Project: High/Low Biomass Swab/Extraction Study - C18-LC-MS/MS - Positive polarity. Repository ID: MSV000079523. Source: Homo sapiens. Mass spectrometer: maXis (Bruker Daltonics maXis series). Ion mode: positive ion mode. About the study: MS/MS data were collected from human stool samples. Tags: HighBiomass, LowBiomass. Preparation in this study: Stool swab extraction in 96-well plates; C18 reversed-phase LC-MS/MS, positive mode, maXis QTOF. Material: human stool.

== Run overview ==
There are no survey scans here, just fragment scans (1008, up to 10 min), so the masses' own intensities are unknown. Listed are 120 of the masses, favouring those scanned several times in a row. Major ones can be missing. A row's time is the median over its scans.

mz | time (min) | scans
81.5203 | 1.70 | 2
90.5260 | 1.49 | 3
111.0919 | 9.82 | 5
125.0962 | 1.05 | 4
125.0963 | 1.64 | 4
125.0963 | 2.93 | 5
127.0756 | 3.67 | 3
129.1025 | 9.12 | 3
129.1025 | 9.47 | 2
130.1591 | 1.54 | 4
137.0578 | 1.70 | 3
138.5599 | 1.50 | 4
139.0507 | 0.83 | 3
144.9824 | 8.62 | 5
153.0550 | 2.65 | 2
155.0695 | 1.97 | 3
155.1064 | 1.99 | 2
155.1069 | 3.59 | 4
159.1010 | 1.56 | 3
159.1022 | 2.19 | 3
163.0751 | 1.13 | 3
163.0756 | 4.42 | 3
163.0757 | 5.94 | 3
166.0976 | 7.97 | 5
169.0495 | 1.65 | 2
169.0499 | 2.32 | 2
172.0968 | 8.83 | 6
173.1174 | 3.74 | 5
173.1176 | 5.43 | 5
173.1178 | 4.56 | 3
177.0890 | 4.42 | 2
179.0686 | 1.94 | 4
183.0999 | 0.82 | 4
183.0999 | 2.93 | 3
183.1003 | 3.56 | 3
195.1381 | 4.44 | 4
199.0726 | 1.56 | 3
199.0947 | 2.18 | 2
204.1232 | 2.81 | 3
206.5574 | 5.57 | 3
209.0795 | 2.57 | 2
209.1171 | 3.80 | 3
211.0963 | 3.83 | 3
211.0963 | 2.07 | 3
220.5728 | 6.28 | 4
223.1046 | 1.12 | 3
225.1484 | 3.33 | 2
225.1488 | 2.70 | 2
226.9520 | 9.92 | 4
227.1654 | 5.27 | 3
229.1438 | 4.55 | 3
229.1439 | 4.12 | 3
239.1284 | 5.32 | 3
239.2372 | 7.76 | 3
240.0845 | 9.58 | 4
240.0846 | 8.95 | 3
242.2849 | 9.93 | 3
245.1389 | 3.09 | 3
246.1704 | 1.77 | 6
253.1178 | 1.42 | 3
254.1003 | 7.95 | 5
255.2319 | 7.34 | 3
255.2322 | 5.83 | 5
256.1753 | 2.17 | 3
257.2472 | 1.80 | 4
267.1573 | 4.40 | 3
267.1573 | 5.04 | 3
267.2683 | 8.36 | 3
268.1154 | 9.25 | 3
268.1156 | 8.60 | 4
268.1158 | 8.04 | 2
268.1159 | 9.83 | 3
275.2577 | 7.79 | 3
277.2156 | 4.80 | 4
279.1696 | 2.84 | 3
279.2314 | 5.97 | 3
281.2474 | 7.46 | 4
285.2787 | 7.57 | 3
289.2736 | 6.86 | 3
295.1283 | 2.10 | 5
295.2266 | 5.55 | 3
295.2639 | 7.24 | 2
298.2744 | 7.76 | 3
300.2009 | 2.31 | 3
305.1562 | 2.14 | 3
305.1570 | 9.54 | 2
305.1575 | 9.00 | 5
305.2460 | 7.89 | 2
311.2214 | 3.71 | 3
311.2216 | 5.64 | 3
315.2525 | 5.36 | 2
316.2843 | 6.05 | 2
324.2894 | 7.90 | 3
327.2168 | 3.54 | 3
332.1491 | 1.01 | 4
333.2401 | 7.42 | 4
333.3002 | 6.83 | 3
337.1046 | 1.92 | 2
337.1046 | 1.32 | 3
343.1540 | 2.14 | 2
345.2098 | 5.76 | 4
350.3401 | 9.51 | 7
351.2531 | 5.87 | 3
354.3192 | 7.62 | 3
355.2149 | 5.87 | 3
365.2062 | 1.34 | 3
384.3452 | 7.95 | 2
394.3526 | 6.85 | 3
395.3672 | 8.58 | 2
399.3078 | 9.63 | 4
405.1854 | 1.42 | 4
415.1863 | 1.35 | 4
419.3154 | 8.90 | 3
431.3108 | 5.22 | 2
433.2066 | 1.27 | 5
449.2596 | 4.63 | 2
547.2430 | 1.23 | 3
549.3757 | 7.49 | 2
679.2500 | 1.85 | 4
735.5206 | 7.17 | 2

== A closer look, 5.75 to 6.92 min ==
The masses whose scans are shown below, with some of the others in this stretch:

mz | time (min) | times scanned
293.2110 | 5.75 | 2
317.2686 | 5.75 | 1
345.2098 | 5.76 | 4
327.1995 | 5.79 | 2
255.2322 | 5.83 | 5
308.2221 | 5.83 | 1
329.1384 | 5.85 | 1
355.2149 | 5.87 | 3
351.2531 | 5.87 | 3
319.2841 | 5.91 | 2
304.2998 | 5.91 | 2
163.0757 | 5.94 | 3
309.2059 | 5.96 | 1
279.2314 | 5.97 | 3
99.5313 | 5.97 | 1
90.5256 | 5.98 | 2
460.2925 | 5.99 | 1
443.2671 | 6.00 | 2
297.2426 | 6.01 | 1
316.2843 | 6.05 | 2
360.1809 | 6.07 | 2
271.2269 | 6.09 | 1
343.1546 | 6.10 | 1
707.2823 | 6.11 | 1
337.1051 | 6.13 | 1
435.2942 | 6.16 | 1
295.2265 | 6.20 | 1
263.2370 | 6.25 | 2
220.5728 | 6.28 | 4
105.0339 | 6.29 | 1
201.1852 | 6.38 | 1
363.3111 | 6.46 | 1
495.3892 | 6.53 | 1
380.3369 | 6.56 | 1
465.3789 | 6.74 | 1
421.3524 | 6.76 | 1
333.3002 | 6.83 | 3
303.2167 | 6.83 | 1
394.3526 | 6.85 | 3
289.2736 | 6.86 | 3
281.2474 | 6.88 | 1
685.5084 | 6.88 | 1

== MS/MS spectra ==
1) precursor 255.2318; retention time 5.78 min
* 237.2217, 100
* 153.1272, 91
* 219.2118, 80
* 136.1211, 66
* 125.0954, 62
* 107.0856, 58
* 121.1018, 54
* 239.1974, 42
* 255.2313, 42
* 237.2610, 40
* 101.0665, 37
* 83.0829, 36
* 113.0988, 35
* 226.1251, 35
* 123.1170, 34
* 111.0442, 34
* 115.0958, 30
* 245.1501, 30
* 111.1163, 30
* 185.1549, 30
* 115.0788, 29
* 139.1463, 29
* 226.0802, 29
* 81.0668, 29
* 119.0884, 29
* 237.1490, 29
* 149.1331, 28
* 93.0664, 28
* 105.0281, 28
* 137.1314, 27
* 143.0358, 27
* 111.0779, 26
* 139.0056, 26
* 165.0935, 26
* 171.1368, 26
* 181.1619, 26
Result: Ion formula C16H31O2+; adduct and structure open. Some main peaks are unassigned, so the spectrum may be mixed.

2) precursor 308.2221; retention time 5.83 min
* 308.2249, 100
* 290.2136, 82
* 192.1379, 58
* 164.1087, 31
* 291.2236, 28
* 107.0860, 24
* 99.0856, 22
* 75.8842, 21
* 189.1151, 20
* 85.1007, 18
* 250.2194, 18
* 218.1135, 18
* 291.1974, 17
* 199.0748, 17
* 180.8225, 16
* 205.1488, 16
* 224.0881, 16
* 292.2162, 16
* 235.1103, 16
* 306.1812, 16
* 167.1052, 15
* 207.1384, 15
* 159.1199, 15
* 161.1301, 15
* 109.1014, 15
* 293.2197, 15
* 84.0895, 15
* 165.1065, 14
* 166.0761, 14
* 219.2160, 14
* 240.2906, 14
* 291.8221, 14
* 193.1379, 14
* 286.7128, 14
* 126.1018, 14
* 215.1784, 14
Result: Best ion formula, uncertain: C18H30NO3+.

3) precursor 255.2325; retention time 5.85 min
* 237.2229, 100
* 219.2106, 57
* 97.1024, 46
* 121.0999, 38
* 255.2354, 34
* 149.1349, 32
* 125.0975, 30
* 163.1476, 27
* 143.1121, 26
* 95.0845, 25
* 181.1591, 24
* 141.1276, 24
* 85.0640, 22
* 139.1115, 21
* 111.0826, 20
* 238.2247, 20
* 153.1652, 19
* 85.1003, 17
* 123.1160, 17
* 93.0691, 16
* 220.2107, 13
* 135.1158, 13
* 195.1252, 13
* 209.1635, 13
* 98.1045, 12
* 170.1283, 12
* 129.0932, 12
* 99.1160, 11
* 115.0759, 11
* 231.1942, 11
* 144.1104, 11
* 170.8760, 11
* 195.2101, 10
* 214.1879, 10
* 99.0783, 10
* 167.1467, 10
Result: Ion formula C16H31O2+; adduct and structure open. (p = 1.00).
Annotated peaks: 85.0640 = C5H9O+; 85.1003 = C6H13+; 93.0691 = C7H9+; 95.0845 = C7H11+; 97.1024 = C7H13+; 99.1160 = C7H15+; 115.0759 = C6H11O2+; 121.0999 = C9H13+; 123.1160 = C9H15+; 125.0975 = C8H13O+; 135.1158 = C10H15+; 139.1115 = C9H15O+; 141.1276 = C9H17O+; 153.1652 = C11H21+; 181.1591 = C12H21O+ loss of C4H10O; 195.2101 = C14H27+ loss of C2H4O2; 219.2106 = C16H27+ loss of 2 H2O; 237.2229 = C16H29O+ loss of H2O

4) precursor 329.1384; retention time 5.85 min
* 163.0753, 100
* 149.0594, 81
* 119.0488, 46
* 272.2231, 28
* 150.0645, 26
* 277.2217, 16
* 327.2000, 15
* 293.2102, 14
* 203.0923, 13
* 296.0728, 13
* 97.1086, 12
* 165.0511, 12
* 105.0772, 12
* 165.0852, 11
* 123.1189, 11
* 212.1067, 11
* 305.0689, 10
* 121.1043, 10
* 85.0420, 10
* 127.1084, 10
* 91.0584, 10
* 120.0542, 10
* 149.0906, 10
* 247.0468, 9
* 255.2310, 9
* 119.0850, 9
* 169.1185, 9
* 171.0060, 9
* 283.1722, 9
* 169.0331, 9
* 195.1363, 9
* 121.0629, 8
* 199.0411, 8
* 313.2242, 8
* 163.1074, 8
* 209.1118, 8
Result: Likely formula C19H20O5 ([M+H]+, ion C19H21O5+). (p = 0.78).
Annotated peaks: 119.0488 = C8H7O+; 119.0850 = C9H11+; 149.0594 = C9H9O2+; 163.0753 = C10H11O2+; 203.0923 = C9H15O5+
Possible structures for C19H22O6 [M+H-H2O]+ (probability): Hirsutanonol, O=C(CCc1ccc(O)c(O)c1)CC(O)CCc1ccc(O)c(O)c1 (0.13); none of these (0.87)

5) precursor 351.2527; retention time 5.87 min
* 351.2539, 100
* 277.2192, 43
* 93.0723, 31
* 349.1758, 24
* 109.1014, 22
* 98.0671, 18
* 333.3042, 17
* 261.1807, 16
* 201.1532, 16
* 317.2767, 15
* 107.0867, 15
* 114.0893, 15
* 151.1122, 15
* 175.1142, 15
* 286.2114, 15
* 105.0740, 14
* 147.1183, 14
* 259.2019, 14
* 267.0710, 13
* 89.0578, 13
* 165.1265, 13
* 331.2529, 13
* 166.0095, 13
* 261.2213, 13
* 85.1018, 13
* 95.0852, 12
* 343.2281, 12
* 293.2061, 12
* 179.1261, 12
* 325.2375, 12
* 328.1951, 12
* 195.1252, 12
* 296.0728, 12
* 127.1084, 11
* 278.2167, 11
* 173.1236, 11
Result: Best ion formula, uncertain: C21H35O4+. Some main peaks are unassigned, so the spectrum may be mixed.

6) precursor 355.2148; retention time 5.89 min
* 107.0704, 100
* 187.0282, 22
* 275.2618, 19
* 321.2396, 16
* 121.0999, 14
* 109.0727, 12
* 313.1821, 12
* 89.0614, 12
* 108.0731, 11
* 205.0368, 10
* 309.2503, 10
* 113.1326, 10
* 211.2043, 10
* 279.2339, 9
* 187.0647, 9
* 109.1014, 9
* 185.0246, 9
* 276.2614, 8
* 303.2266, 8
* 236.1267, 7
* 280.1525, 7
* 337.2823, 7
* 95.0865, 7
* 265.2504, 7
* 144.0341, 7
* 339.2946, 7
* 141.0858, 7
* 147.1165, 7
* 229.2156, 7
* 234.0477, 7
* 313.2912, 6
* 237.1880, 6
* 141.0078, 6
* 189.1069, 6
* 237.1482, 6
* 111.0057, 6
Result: Likely 2-(2-dodecoxyethoxy)ethyl hydrogen sulfate, CCCCCCCCCCCCOCCOCCOS(=O)(=O)O or a close isomer (C16H34O6S, [M+H]+). This scan alone may not settle the call. (p = 0.70).
Annotated peaks: 95.0865 = C7H11+; 107.0704 = C4H11O3+; 109.1014 = C8H13+; 113.1326 = C8H17+; 121.0999 = C9H13+; 147.1165 = C11H15+; 187.0282 = C4H11O6S+; 211.2043 = C14H27O+; 229.2156 = C14H29O2+; 237.1482 = C14H21O3+

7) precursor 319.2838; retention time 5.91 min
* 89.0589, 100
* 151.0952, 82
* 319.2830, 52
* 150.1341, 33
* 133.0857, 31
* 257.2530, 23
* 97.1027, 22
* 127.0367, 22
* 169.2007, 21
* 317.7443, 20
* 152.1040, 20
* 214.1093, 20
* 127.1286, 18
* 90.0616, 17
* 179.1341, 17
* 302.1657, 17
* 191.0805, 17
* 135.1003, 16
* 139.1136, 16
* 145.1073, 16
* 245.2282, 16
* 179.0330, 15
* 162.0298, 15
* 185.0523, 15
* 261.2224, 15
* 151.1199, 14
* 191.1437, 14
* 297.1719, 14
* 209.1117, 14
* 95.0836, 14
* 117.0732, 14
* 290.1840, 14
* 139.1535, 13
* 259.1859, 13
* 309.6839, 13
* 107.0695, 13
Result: Best ion formula, uncertain: C18H39O4+. Some main peaks are unassigned, so the spectrum may be mixed.

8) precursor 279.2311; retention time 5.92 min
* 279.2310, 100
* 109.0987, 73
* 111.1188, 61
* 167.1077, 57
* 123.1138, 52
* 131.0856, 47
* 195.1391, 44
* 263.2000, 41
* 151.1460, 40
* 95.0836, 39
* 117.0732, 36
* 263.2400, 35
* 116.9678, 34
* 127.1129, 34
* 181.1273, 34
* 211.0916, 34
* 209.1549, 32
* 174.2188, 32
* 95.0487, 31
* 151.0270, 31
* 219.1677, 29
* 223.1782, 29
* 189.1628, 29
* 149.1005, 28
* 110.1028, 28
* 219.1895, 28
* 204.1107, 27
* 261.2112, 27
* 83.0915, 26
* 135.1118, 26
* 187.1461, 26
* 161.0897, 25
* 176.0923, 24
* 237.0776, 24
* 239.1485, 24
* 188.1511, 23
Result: Ion formula C18H31O2+; adduct and structure open. This scan alone may not settle the call. Some main peaks are unassigned, so the spectrum may be mixed.

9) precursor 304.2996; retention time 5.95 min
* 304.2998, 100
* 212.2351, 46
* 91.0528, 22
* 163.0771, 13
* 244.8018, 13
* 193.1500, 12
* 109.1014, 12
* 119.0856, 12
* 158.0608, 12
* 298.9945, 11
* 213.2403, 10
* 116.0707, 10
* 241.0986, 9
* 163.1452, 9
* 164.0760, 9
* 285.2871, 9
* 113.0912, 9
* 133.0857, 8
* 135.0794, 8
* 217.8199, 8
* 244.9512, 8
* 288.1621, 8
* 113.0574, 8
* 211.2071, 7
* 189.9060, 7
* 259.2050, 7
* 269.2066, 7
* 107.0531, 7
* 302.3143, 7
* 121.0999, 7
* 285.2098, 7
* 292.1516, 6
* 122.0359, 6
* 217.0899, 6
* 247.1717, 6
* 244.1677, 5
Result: Best ion formula, uncertain: C21H38N+.

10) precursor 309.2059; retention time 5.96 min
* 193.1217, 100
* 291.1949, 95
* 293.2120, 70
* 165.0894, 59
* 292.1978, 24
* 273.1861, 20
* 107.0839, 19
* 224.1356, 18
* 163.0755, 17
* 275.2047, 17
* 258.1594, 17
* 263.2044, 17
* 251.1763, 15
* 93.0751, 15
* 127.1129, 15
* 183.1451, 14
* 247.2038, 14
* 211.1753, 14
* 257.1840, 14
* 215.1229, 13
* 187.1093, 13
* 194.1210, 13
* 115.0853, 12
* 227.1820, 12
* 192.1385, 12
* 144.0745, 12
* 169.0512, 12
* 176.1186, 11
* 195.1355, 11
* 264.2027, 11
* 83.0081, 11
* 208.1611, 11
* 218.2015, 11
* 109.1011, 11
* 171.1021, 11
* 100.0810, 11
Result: Ion formula C18H29O4+; adduct and structure open.

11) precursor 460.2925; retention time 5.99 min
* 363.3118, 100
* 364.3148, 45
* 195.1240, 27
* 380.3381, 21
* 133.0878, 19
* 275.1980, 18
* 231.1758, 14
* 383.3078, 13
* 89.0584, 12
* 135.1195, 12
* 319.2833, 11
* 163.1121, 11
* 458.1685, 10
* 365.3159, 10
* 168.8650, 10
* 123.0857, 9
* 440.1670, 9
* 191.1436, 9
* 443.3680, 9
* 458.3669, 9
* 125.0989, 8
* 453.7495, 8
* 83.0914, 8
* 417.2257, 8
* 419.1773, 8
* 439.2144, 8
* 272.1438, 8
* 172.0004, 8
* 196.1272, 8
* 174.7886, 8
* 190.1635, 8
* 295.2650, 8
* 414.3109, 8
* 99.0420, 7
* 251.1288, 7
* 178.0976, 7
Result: Losses from the precursor: SO3 to 380.3381. By mass alone: 89.0584 C4H9O2+. No confident formula. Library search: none.

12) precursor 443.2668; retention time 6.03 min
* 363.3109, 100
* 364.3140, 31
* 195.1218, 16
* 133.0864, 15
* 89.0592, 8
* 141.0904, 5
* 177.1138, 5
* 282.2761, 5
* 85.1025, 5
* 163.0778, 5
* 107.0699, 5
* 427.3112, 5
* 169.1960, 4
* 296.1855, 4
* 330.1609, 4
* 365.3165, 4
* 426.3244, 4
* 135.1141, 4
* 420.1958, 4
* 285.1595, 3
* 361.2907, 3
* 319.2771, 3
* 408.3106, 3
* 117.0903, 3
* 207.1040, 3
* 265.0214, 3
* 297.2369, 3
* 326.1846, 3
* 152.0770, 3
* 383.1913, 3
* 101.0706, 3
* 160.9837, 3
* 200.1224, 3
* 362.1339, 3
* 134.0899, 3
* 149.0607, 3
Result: Likely CCCCCCCCCCCCOCCOCCOCCOCCOS(=O)(=O)O or a close isomer (C20H42O8S, [M+H]+). (p = 0.71). Likely class: Organic sulfuric acids and derivatives.
Annotated peaks: 85.1025 = C6H13+; 89.0592 = C4H9O2+; 107.0699 = C4H11O3+; 133.0864 = C6H13O3+; 141.0904 = C8H13O2+; 163.0778 = C7H15O2S+; 169.1960 = C12H25+; 177.1138 = C8H17O4+; 363.3109 = C20H43O5+ loss of SO3

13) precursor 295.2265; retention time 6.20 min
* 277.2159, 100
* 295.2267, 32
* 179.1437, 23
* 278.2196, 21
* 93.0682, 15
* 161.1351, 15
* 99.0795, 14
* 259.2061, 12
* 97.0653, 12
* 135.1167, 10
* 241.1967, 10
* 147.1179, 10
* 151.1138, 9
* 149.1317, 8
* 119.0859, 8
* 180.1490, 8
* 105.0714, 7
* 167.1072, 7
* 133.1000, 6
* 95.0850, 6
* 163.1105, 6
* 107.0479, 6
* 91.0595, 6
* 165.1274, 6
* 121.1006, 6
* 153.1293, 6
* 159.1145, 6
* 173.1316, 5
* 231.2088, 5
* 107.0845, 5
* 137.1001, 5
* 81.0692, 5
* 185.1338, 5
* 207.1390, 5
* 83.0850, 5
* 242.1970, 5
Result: Likely formula C18H30O3 ([M+H]+, ion C18H31O3+). (p = 0.91).
Annotated peaks: 81.0692 = C6H9+; 83.0850 = C6H11+; 95.0850 = C7H11+; 97.0653 = C6H9O+; 99.0795 = C6H11O+; 105.0714 = C8H9+; 107.0479 = C7H7O+; 107.0845 = C8H11+; 119.0859 = C9H11+; 121.1006 = C9H13+; 133.1000 = C10H13+; 135.1167 = C10H15+; 147.1179 = C11H15+; 149.1317 = C11H17+; 163.1105 = C11H15O+; 165.1274 = C11H17O+; 167.1072 = C10H15O2+; 179.1437 = C12H19O+; 207.1390 = C13H19O2+ loss of C5H12O; 231.2088 = C17H27+ loss of CH2O2 + H2O; 241.1967 = C18H25+ loss of 3 H2O; 259.2061 = C18H27O+ loss of 2 H2O; 277.2159 = C18H29O2+ loss of H2O; 295.2267 = precursor

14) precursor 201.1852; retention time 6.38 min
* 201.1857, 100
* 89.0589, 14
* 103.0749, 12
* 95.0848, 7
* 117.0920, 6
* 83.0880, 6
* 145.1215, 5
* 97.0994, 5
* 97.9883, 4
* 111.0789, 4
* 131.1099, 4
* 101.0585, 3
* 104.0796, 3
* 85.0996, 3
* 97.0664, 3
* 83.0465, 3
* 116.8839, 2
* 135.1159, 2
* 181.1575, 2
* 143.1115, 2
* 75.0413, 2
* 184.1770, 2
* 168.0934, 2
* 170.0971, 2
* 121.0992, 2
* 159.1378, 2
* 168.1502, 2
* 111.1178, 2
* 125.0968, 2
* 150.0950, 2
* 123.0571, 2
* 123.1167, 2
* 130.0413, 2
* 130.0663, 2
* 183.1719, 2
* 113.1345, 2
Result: Ion formula C12H25O2+; adduct and structure open. (p = 1.00).
Annotated peaks: 95.0848 = C7H11+; 97.0664 = C6H9O+; 101.0585 = C5H9O2+; 103.0749 = C5H11O2+ loss of C7H14; 111.1178 = C8H15+ loss of C4H10O2; 117.0920 = C6H13O2+ loss of C6H12; 123.1167 = C9H15+; 135.1159 = C10H15+; 145.1215 = C8H17O2+ loss of C4H8; 159.1378 = C9H19O2+ loss of C3H6; 201.1857 = precursor

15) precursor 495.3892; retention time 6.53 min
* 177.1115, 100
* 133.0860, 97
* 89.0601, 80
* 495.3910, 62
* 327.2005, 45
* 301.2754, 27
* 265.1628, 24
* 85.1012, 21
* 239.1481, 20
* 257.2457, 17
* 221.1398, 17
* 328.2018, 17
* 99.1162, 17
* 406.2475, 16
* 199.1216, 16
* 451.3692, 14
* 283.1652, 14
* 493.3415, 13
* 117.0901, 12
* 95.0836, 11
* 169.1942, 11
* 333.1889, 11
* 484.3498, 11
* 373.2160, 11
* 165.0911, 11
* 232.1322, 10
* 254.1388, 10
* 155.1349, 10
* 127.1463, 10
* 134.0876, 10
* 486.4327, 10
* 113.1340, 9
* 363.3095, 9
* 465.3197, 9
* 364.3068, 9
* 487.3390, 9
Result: Likely formula C26H54O8 ([M+H]+, ion C26H55O8+). (p = 0.93).
Annotated peaks: 85.1012 = C6H13+; 89.0601 = C4H9O2+; 99.1162 = C7H15+; 113.1340 = C8H17+; 117.0901 = C6H13O2+; 133.0860 = C6H13O3+; 165.0911 = C10H13O2+; 169.1942 = C12H25+; 177.1115 = C8H17O4+; 221.1398 = C10H21O5+; 239.1481 = C10H23O6+; 257.2457 = C16H33O2+; 265.1628 = C12H25O6+; 301.2754 = C18H37O3+; 327.2005 = C14H31O8+; 363.3095 = C20H43O5+; 495.3910 = precursor
Possible structures for C26H54O8 [M+H]+ (probability): Dodecylheptaglycol, CCCCCCCCCCCCOCCOCCOCCOCCOCCOCCOCCO (0.48); none of these (0.52)

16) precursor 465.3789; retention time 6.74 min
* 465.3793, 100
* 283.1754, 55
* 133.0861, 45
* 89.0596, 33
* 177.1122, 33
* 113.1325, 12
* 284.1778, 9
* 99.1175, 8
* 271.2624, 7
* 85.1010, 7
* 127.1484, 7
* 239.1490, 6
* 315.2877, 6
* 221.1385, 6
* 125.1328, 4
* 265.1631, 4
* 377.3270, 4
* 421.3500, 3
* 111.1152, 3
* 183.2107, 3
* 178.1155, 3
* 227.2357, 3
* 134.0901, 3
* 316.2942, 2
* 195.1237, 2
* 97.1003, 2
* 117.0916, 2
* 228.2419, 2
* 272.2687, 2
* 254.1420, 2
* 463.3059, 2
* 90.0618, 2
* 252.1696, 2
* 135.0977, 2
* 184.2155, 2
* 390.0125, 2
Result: Likely formula C25H52O7 ([M+H]+, ion C25H53O7+). (p = 0.98).
Annotated peaks: 85.1010 = C6H13+; 99.1175 = C7H15+; 113.1325 = C8H17+; 125.1328 = C9H17+; 127.1484 = C9H19+; 183.2107 = C13H27+; 227.2357 = C15H31O+; 239.1490 = C10H23O6+; 265.1631 = C12H25O6+; 271.2624 = C17H35O2+; 283.1754 = C12H27O7+; 315.2877 = C19H39O3+; 377.3270 = C21H45O5+ loss of C4H8O2; 421.3500 = C23H49O6+ loss of C2H4O; 465.3793 = precursor
Possible structures for C25H52O7 [M+H]+ (probability): CCCCCCCCCCCCCOCCOCCOCCOCCOCCOCCO (0.34); CC(C)CCCCCCCCCCOCCOCCOCCOCCOCCOCCO (0.13); none of these (0.53)

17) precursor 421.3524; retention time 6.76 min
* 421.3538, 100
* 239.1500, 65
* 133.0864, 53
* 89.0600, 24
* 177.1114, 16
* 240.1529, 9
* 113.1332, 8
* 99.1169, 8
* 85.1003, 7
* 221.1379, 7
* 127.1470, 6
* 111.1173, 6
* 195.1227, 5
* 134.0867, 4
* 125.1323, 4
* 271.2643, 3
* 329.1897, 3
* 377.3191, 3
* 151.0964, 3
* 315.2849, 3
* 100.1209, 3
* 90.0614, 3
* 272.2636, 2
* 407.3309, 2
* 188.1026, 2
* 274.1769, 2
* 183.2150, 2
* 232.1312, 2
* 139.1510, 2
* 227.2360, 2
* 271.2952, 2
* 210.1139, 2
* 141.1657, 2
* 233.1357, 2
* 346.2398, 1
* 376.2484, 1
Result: Ion formula C23H49O6+; adduct and structure open. May be an in-source fragment. (p = 0.99).
Annotated peaks: 85.1003 = C6H13+; 99.1169 = C7H15+; 111.1173 = C8H15+; 113.1332 = C8H17+; 125.1323 = C9H17+; 127.1470 = C9H19+; 151.0964 = C6H15O4+; 195.1227 = C8H19O5+; 239.1500 = C10H23O6+; 271.2643 = C17H35O2+; 421.3538 = precursor

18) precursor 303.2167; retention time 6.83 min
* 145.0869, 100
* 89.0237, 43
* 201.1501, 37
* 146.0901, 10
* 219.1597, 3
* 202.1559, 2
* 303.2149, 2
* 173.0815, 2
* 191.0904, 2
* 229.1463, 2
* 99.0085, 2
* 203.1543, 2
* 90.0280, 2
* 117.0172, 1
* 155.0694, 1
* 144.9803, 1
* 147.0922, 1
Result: Likely formula C16H30O5 ([M+H]+, ion C16H31O5+). (p = 0.99).
Annotated peaks: 89.0237 = C3H5O3+; 145.0869 = C7H13O3+; 201.1501 = C11H21O3+; 303.2149 = precursor
Possible structures for C16H30O5 [M+H]+ (probability): dibutyl 2-butoxybutanedioate, CCCCOC(=O)CC(OCCCC)C(=O)OCCCC (0.50); bis(2-methylpropyl) 2-(2-methylpropoxy)butanedioate, CC(C)COC(=O)CC(OCC(C)C)C(=O)OCC(C)C (0.15); none of these (0.35)

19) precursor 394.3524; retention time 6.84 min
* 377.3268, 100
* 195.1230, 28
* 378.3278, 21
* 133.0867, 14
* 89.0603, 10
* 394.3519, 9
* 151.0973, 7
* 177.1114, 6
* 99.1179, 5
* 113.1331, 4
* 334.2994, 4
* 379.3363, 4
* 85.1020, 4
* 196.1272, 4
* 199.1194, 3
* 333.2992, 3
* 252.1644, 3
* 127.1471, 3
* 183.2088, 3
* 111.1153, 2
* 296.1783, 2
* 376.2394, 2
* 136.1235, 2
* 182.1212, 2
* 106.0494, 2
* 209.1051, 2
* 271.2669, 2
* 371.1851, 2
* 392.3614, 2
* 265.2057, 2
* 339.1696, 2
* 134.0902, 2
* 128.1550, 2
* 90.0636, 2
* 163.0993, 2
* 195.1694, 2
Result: Likely formula C21H44O5 ([M+NH4]+, ion C21H48NO5+). (p = 0.97).
Annotated peaks: 85.1020 = C6H13+; 99.1179 = C7H15+; 113.1331 = C8H17+; 151.0973 = C6H15O4+; 195.1230 = C8H19O5+; 377.3268 = C21H45O5+ loss of NH3; 394.3519 = precursor
Possible structures for C21H44O5 [M+NH4]+ (probability): 2-[2-[2-(2-tridecoxyethoxy)ethoxy]ethoxy]ethanol, CCCCCCCCCCCCCOCCOCCOCCOCCO (0.24); 2-[2-[2-[2-(11-methyldodecoxy)ethoxy]ethoxy]ethoxy]ethanol, CC(C)CCCCCCCCCCOCCOCCOCCOCCO (0.10); CCCCCCCCCC(C)CCOCCOCCOCCOCCO (in silico) (0.03); none of these (0.63)

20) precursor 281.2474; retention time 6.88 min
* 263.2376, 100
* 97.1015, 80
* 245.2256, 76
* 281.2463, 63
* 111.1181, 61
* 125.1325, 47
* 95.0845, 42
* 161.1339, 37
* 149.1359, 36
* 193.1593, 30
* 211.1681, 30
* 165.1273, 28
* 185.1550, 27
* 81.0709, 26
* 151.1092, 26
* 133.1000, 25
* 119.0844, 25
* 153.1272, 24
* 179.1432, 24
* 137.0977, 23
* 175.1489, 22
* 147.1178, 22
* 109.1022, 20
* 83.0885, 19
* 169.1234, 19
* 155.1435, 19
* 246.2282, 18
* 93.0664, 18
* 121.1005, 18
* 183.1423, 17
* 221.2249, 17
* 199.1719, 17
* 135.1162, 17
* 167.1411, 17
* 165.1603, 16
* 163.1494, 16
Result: Ion formula C18H33O2+; adduct and structure open. (p = 1.00). Likely class: Fatty Acyls.
Annotated peaks: 81.0709 = C6H9+; 95.0845 = C7H11+; 97.1015 = C7H13+; 109.1022 = C8H13+; 111.1181 = C8H15+; 119.0844 = C9H11+; 121.1005 = C9H13+; 125.1325 = C9H17+; 133.1000 = C10H13+; 135.1162 = C10H15+; 137.0977 = C9H13O+; 147.1178 = C11H15+; 153.1272 = C10H17O+; 155.1435 = C10H19O+; 163.1494 = C12H19+; 165.1273 = C11H17O+; 169.1234 = C10H17O2+; 179.1432 = C12H19O+; 185.1550 = C11H21O2+ loss of C7H12; 193.1593 = C13H21O+ loss of C5H12O; 211.1681 = C13H23O2+ loss of C5H10; 221.2249 = C16H29+ loss of C2H4O2; 245.2256 = C18H29+ loss of 2 H2O; 263.2376 = C18H31O+ loss of H2O; 281.2463 = precursor

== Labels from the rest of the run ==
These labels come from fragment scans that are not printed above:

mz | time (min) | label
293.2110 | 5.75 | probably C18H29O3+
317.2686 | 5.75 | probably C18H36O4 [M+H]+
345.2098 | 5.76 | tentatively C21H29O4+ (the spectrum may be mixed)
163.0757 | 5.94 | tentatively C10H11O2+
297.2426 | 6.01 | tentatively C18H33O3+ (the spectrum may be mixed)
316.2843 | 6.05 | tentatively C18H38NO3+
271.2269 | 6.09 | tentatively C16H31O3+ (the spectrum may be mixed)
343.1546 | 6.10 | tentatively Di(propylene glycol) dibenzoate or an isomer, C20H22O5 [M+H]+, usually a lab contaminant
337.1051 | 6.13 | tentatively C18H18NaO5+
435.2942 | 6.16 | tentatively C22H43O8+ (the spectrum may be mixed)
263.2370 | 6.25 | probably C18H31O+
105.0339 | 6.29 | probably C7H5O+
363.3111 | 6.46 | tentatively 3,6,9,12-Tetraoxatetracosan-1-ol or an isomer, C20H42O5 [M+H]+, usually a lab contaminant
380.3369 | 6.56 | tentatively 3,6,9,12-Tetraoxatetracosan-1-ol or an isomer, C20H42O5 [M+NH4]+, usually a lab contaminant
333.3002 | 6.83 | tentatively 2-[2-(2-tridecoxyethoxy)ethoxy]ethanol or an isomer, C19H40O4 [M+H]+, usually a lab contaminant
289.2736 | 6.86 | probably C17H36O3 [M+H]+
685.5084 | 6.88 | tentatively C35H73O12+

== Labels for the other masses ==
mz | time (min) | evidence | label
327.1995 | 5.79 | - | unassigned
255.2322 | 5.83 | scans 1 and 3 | probably C16H31O2+ (the spectrum may be mixed)
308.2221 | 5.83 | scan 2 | tentatively C18H30NO3+
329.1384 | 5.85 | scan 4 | probably C19H20O5 [M+H]+
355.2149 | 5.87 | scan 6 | likely 2-(2-dodecoxyethoxy)ethyl hydrogen sulfate or an isomer, C16H34O6S [M+H]+, usually a lab contaminant
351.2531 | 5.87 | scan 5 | tentatively C21H35O4+ (the spectrum may be mixed)
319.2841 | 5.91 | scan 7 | tentatively C18H39O4+ (the spectrum may be mixed)
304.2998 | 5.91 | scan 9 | tentatively C21H38N+
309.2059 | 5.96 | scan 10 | probably C18H29O4+
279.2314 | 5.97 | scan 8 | probably C18H31O2+ (the spectrum may be mixed)
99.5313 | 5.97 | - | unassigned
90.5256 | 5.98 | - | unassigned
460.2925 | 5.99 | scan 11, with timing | probably [M+NH4]+ of the molecule that gives 443.2671 (likely CCCCCCCCCCCCOCCOCCOCCOCCOS(=O)(=O)O or an isomer), usually a lab contaminant
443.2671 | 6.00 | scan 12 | likely CCCCCCCCCCCCOCCOCCOCCOCCOS(=O)(=O)O or an isomer, C20H42O8S [M+H]+, usually a lab contaminant
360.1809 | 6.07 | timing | probably [M+NH4]+ of the molecule that gives 343.1546 (tentatively Di(propylene glycol) dibenzoate or an isomer), usually a lab contaminant
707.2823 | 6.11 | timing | probably [2M+Na]+ of the molecule that gives 343.1546 (tentatively Di(propylene glycol) dibenzoate or an isomer), usually a lab contaminant
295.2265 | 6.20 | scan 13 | probably C18H30O3 [M+H]+
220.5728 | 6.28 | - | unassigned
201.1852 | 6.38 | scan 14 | C12H25O2+
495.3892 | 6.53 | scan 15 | probably C26H54O8 [M+H]+
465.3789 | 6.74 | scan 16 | probably C25H52O7 [M+H]+
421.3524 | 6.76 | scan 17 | C23H49O6+
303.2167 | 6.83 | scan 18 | probably C16H30O5 [M+H]+
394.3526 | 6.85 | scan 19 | probably C21H44O5 [M+NH4]+
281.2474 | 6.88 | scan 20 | C18H33O2+

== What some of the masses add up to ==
- At 6.00 min, 2 masses probably come from one molecule, likely CCCCCCCCCCCCOCCOCCOCCOCCOS(=O)(=O)O or an isomer (C20H42O8S), usually a lab contaminant: 443.2671 [M+H]+ and 460.2925 [M+NH4]+.
- At 6.10 min, 3 masses probably come from one molecule, tentatively Di(propylene glycol) dibenzoate or an isomer (C20H22O5), usually a lab contaminant: 343.1546 [M+H]+, 360.1809 [M+NH4]+ and 707.2823 [2M+Na]+.